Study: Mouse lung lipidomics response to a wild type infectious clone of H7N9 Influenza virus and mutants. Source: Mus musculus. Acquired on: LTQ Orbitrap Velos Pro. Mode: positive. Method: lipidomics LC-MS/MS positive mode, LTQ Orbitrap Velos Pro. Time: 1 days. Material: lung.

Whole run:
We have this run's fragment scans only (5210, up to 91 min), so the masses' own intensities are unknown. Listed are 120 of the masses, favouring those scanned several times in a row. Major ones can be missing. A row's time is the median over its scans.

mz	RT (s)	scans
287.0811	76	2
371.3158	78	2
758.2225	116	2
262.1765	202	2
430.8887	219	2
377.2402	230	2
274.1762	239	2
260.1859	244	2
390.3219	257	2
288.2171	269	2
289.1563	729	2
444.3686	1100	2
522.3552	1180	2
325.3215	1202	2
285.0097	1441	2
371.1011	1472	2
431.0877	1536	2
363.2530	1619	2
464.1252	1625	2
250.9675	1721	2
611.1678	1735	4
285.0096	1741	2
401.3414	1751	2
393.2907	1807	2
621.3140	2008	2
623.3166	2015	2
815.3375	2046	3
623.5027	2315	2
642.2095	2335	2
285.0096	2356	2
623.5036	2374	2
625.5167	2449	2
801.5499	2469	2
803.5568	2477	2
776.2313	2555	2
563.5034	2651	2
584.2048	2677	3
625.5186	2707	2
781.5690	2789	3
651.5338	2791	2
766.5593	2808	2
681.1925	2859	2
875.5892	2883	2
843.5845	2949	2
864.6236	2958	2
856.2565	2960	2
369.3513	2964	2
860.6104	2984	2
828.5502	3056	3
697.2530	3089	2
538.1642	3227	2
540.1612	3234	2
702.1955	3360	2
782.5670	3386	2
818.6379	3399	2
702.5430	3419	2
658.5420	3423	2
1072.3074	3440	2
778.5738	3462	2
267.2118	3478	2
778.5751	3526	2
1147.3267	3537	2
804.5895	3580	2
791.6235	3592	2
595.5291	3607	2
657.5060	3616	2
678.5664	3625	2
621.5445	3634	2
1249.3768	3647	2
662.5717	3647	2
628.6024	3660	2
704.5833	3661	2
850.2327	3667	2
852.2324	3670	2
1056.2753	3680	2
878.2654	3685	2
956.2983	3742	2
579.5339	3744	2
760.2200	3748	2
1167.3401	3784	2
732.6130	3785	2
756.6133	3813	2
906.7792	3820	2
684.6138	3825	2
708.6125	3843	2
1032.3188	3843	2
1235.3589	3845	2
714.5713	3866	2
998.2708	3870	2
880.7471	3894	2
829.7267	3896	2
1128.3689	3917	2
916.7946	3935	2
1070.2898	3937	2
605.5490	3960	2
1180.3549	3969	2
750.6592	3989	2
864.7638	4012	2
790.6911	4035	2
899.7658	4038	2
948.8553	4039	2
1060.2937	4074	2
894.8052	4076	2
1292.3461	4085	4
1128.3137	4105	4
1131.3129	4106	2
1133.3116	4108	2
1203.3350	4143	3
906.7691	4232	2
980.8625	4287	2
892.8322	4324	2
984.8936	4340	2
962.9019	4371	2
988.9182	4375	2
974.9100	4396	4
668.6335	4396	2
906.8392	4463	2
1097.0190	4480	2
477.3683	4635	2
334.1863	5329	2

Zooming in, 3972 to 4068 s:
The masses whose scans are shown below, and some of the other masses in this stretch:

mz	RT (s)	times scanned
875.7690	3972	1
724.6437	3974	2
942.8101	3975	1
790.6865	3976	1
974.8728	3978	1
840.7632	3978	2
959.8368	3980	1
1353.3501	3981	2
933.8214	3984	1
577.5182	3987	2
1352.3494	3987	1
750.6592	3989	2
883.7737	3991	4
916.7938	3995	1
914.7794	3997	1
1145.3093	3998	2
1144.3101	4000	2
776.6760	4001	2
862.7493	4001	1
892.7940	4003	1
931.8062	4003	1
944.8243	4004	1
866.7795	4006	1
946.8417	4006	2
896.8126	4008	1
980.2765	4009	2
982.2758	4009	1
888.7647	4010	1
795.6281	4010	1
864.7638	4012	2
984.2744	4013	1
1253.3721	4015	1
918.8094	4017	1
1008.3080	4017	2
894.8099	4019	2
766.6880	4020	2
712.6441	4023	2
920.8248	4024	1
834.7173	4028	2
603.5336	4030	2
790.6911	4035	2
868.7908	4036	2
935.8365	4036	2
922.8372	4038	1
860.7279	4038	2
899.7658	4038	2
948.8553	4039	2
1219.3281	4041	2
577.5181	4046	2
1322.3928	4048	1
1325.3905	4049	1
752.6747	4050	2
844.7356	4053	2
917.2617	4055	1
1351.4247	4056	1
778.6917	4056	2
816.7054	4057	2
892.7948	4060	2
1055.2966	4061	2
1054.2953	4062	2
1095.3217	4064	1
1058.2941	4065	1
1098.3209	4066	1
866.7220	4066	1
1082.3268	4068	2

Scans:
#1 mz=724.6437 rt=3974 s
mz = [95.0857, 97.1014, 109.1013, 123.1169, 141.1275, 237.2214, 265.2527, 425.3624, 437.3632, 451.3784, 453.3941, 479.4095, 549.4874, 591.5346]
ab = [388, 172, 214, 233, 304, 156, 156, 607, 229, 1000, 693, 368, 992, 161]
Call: [M+NH4]+ of TG 41:1, C44H82O6 (rule-based lipid annotation).
Annotated peaks: 95.0857 C7H11+; 97.1014 C7H13+; 109.1013 C8H13+; 123.1169 C9H15+; 141.1275 C9H17O+; 237.2214 C16H29O+; 265.2527 C18H33O+; 425.3624 C26H49O4+; 437.3632 C27H49O4+; 451.3784 C28H51O4+; 453.3941 C28H53O4+; 479.4095 C30H55O4+; 549.4874 C35H65O4+; 591.5346 C38H71O4+

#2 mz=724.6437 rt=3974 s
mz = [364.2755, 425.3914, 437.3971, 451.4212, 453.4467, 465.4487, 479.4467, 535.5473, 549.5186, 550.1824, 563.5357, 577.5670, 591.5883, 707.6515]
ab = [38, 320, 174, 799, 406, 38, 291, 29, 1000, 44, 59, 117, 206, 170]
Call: Ion formula C44H86NO6+; adduct and structure open. This scan alone may not settle the call. Much of the strong signal is not assigned to this ion.

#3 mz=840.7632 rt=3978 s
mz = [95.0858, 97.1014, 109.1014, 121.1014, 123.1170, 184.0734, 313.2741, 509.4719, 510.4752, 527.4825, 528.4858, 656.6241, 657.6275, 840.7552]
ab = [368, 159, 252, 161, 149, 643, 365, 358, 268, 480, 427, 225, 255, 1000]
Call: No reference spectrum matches. Formula: undetermined. By mass alone: 123.1170 C9H15+, 121.1014 C9H13+, 109.1014 C8H13+, 97.1014 C7H13+, 95.0858 C7H11+.

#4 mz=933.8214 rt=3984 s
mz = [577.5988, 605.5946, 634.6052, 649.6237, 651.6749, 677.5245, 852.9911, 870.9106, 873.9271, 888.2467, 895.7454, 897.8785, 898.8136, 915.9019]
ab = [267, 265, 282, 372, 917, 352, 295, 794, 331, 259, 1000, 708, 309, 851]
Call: Tentative composition C57H109N2O7+. Another ion of the same compound would help confirm this.

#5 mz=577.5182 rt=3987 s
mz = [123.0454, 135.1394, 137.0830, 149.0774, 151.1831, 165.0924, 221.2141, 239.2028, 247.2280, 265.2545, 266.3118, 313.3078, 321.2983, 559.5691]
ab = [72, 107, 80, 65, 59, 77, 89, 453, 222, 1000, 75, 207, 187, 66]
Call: Tentative composition C37H69O4+.

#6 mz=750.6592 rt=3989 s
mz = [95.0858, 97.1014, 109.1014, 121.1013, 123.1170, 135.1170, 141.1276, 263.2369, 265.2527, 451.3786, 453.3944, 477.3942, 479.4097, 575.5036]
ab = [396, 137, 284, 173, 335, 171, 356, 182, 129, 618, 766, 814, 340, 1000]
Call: Lipid: TG 43:2 (C46H84O6, [M+NH4]+). Only the total of carbons and double bonds is known.
Annotated peaks: 95.0858 C7H11+; 97.1014 C7H13+; 109.1014 C8H13+; 121.1013 C9H13+; 123.1170 C9H15+; 135.1170 C10H15+; 141.1276 C9H17O+; 263.2369 C18H31O+; 265.2527 C18H33O+; 451.3786 C28H51O4+; 453.3944 C28H53O4+; 477.3942 C30H53O4+; 479.4097 C30H55O4+; 575.5036 C37H67O4+

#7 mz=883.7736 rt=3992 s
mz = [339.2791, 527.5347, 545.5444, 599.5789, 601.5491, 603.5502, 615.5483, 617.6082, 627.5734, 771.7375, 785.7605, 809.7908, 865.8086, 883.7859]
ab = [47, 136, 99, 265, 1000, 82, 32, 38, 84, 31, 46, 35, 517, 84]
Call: Tentative composition C57H103O6+. Much of the strong signal is not assigned to this ion.

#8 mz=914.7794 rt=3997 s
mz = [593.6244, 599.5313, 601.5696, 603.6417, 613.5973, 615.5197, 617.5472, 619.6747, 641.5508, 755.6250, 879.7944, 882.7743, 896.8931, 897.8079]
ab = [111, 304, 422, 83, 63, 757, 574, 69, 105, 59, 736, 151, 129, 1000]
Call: Tentative composition C55H105NNaO7+. Another ion of the same compound would help confirm this.

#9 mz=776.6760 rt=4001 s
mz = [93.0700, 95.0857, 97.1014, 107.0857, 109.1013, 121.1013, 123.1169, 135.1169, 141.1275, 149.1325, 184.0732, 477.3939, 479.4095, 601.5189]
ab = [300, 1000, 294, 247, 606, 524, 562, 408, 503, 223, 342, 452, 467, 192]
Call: Level 3: TG 45:3 | C48H86O6 | [M+NH4]+.
Annotated peaks: 93.0700 C7H9+; 95.0857 C7H11+; 97.1014 C7H13+; 107.0857 C8H11+; 109.1013 C8H13+; 121.1013 C9H13+; 123.1169 C9H15+; 135.1169 C10H15+; 141.1275 C9H17O+; 149.1325 C11H17+; 477.3939 C30H53O4+; 479.4095 C30H55O4+; 601.5189 C39H69O4+

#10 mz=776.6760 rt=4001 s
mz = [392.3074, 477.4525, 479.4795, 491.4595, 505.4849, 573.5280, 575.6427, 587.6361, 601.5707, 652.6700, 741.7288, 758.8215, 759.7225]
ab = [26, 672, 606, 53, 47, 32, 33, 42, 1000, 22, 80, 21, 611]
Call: Ion formula C48H90NO6+; adduct and structure open. This scan alone may not settle the call.

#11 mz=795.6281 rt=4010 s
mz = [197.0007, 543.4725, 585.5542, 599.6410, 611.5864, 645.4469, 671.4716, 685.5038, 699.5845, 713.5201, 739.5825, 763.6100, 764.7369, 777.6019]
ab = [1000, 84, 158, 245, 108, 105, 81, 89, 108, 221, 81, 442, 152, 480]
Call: Tentative composition C54H83O4+. Much of the strong signal is not assigned to this ion.

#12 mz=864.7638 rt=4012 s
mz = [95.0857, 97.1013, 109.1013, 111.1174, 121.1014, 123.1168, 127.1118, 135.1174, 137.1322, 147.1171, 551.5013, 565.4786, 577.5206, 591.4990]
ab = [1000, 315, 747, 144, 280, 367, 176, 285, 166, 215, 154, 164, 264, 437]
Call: Tentative composition C53H102NO7+.
Annotated peaks: 95.0857 C7H11+; 97.1013 C7H13+; 109.1013 C8H13+; 111.1174 C8H15+; 121.1014 C9H13+; 123.1168 C9H15+; 127.1118 C8H15O+; 135.1174 C10H15+; 137.1322 C10H17+; 147.1171 C11H15+; 551.5013 C35H67O4+; 577.5206 C37H69O4+; 591.4990 C37H67O5+

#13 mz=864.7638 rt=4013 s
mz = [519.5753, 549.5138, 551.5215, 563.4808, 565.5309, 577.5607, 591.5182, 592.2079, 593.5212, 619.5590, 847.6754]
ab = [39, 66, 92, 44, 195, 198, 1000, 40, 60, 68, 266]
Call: Tentative composition C53H102NO7+.
Annotated peaks: 591.5182 C34H71O7+

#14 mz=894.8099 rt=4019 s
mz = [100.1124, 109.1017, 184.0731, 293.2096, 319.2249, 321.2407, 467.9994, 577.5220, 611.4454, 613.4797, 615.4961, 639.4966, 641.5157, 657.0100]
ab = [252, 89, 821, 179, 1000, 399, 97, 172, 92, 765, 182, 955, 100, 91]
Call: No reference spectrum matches. Formula: undetermined. By mass alone: 109.1017 C8H13+, 100.1124 C6H14N+.

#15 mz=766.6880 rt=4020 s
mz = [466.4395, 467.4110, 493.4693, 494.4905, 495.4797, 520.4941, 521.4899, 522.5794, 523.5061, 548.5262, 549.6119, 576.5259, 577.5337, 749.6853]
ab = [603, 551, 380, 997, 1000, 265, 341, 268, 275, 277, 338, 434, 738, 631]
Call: Ion formula C47H92NO6+; adduct and structure open. This scan alone may not settle the call.

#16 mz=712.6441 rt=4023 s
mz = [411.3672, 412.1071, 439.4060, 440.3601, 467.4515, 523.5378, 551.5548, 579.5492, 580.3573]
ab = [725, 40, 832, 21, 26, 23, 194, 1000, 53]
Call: Tentative composition C43H86NO6+.

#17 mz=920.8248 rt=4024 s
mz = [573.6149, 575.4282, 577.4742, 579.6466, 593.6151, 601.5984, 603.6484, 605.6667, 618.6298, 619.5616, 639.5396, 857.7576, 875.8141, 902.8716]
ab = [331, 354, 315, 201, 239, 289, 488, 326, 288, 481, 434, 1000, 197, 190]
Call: Tentative composition C57H110NO7+. This spectrum alone may not be enough to confirm it.

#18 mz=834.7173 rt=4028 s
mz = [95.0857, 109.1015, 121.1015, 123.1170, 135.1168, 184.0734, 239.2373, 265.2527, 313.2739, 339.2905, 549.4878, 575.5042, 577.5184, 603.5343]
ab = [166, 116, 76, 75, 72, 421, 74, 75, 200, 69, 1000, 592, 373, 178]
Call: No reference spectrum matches. Formula: undetermined. By mass alone: 135.1168 C10H15+, 123.1170 C9H15+, 121.1015 C9H13+, 109.1015 C8H13+, 95.0857 C7H11+.

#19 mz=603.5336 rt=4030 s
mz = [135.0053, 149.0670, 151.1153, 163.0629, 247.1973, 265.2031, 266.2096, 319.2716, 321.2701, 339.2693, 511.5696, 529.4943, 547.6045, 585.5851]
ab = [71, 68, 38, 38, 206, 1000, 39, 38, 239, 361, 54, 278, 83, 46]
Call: Ion formula C39H71O4+; adduct and structure open. This scan alone may not settle the call.

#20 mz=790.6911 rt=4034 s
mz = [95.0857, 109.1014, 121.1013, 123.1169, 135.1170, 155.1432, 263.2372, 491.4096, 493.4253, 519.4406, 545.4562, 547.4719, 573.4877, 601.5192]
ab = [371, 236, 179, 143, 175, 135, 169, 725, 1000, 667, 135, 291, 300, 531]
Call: [M+NH4]+ of TG 46:3, C49H88O6 (rule-based lipid annotation). Sum composition; the individual chains are not resolved.
Annotated peaks: 95.0857 C7H11+; 109.1014 C8H13+; 121.1013 C9H13+; 123.1169 C9H15+; 135.1170 C10H15+; 155.1432 C10H19O+; 263.2372 C18H31O+; 491.4096 C31H55O4+; 493.4253 C31H57O4+; 519.4406 C33H59O4+; 545.4562 C35H61O4+; 547.4719 C35H63O4+; 573.4877 C37H65O4+; 601.5192 C39H69O4+

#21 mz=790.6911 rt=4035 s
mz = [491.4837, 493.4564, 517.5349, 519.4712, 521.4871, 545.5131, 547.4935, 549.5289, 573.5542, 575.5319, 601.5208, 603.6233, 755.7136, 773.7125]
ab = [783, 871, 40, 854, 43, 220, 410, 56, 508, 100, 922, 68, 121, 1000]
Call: Tentative composition C49H92NO6+. Much of the strong signal is not assigned to this ion.

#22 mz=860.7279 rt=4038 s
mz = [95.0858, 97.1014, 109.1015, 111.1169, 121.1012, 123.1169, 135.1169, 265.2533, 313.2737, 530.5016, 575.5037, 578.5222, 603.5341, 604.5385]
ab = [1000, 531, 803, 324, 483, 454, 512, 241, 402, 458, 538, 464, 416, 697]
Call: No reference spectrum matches. Formula: undetermined. By mass alone: 135.1169 C10H15+, 123.1169 C9H15+, 121.1012 C9H13+, 111.1169 C8H15+, 109.1015 C8H13+, 97.1014 C7H13+, 95.0858 C7H11+.

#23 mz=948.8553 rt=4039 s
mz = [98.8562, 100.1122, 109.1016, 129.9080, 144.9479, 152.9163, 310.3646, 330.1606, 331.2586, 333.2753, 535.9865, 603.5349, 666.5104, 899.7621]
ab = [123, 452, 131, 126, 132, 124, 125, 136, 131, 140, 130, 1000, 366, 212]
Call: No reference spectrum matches. Formula: undetermined. By mass alone: 109.1016 C8H13+, 100.1122 C6H14N+.

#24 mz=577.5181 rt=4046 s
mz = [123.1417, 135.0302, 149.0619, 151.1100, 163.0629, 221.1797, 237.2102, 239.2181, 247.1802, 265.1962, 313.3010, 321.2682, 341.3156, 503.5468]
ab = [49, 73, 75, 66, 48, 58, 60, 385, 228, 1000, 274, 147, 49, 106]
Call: Ion formula C37H69O4+; adduct and structure open. This scan alone may not settle the call.

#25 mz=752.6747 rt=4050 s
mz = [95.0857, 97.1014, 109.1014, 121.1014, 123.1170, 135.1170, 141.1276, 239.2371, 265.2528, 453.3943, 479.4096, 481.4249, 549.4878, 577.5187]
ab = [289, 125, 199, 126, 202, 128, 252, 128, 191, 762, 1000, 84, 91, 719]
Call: Lipid: TG 43:1 (C46H86O6, [M+NH4]+). Only the total of carbons and double bonds is known.
Annotated peaks: 95.0857 C7H11+; 97.1014 C7H13+; 109.1014 C8H13+; 121.1014 C9H13+; 123.1170 C9H15+; 135.1170 C10H15+; 141.1276 C9H17O+; 239.2371 C16H31O+; 265.2528 C18H33O+; 453.3943 C28H53O4+; 479.4096 C30H55O4+; 481.4249 C30H57O4+; 549.4878 C35H65O4+; 577.5187 C37H69O4+

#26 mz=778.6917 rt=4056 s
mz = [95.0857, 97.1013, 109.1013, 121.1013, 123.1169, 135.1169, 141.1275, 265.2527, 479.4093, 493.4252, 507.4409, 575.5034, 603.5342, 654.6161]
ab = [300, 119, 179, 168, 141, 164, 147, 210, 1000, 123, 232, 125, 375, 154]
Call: [M+NH4]+ of TG 45:2, C48H88O6 (rule-based lipid annotation). Only the total of carbons and double bonds is known.
Annotated peaks: 95.0857 C7H11+; 97.1013 C7H13+; 109.1013 C8H13+; 121.1013 C9H13+; 123.1169 C9H15+; 135.1169 C10H15+; 141.1275 C9H17O+; 265.2527 C18H33O+; 479.4093 C30H55O4+; 493.4252 C31H57O4+; 507.4409 C32H59O4+; 575.5034 C37H67O4+; 603.5342 C39H71O4+

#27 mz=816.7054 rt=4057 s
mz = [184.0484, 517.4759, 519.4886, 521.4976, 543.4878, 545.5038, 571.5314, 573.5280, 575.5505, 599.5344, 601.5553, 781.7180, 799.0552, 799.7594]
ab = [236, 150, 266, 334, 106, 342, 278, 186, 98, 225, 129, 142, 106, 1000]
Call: Tentative composition C51H94NO6+.

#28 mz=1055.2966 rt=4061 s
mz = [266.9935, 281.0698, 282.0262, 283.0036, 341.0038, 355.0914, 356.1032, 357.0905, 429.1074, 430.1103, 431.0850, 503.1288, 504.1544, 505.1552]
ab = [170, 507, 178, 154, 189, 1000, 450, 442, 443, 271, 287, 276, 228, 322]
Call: Reads as siloxane background ion. This scan alone may not settle the call. Estimated probability 0.93.

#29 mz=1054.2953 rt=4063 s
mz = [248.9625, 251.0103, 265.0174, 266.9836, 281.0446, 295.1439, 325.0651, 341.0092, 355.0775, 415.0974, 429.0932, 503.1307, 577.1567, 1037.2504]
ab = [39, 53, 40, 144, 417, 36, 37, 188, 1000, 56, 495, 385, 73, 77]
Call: Reads as siloxane background ion. This scan alone may not settle the call. Estimated probability 0.93.

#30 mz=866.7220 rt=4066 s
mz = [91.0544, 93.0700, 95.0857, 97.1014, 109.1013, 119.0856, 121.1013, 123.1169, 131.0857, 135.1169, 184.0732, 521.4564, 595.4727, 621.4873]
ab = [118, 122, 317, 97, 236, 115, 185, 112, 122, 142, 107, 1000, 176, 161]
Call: [M+NH4]+ of TG 52:7, C55H92O6 (rule-based lipid annotation).
Annotated peaks: 91.0544 C7H7+; 93.0700 C7H9+; 95.0857 C7H11+; 97.1014 C7H13+; 109.1013 C8H13+; 119.0856 C9H11+; 121.1013 C9H13+; 123.1169 C9H15+; 131.0857 C10H11+; 135.1169 C10H15+; 521.4564 C33H61O4+; 595.4727 C39H63O4+; 621.4873 C41H65O4+

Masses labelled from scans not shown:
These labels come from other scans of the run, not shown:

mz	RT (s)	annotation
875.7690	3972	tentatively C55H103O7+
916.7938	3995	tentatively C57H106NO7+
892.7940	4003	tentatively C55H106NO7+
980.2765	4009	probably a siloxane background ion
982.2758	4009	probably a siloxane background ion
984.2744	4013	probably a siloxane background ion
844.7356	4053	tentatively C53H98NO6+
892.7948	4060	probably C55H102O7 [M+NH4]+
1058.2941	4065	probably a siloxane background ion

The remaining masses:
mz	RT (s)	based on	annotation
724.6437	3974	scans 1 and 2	TG 41:1, C44H82O6 [M+NH4]+
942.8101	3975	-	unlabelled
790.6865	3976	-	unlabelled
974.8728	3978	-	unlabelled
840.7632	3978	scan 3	unlabelled
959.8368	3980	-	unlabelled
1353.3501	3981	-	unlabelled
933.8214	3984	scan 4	tentatively C57H109N2O7+
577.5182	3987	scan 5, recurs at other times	tentatively C37H69O4+ (perhaps background, or a peak's tail)
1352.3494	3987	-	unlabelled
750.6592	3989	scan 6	TG 43:2, C46H84O6 [M+NH4]+
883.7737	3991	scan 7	tentatively C57H103O6+ (the spectrum may be mixed)
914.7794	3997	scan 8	tentatively C55H105NNaO7+
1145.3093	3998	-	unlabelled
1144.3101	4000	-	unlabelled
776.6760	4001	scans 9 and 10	TG 45:3, C48H86O6 [M+NH4]+
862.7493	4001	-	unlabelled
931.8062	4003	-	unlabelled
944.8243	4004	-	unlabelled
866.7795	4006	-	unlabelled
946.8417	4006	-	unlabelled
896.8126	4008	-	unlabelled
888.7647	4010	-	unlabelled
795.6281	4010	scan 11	tentatively C54H83O4+ (the spectrum may be mixed)
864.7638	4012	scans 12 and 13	tentatively C53H102NO7+
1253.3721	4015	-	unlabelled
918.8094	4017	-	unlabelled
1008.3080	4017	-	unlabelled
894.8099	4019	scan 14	unlabelled
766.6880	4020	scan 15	probably C47H92NO6+
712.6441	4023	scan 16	tentatively C43H86NO6+
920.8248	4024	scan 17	tentatively C57H110NO7+
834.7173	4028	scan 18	unlabelled
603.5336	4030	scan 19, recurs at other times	probably C39H71O4+ (perhaps background, or a peak's tail)
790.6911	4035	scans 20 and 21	TG 46:3, C49H88O6 [M+NH4]+
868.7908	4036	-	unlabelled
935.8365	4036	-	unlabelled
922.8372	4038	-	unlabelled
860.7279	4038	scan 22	unlabelled
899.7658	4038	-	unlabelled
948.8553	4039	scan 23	unlabelled
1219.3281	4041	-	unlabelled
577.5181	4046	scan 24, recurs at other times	probably C37H69O4+ (perhaps background, or a peak's tail)
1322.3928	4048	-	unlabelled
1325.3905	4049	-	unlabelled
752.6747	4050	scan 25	TG 43:1, C46H86O6 [M+NH4]+
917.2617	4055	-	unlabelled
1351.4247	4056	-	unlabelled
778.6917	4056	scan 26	TG 45:2, C48H88O6 [M+NH4]+
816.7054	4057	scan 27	tentatively C51H94NO6+
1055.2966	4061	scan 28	probably a siloxane background ion
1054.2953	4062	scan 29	probably a siloxane background ion
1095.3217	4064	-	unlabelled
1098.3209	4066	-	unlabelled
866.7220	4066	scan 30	TG 52:7, C55H92O6 [M+NH4]+
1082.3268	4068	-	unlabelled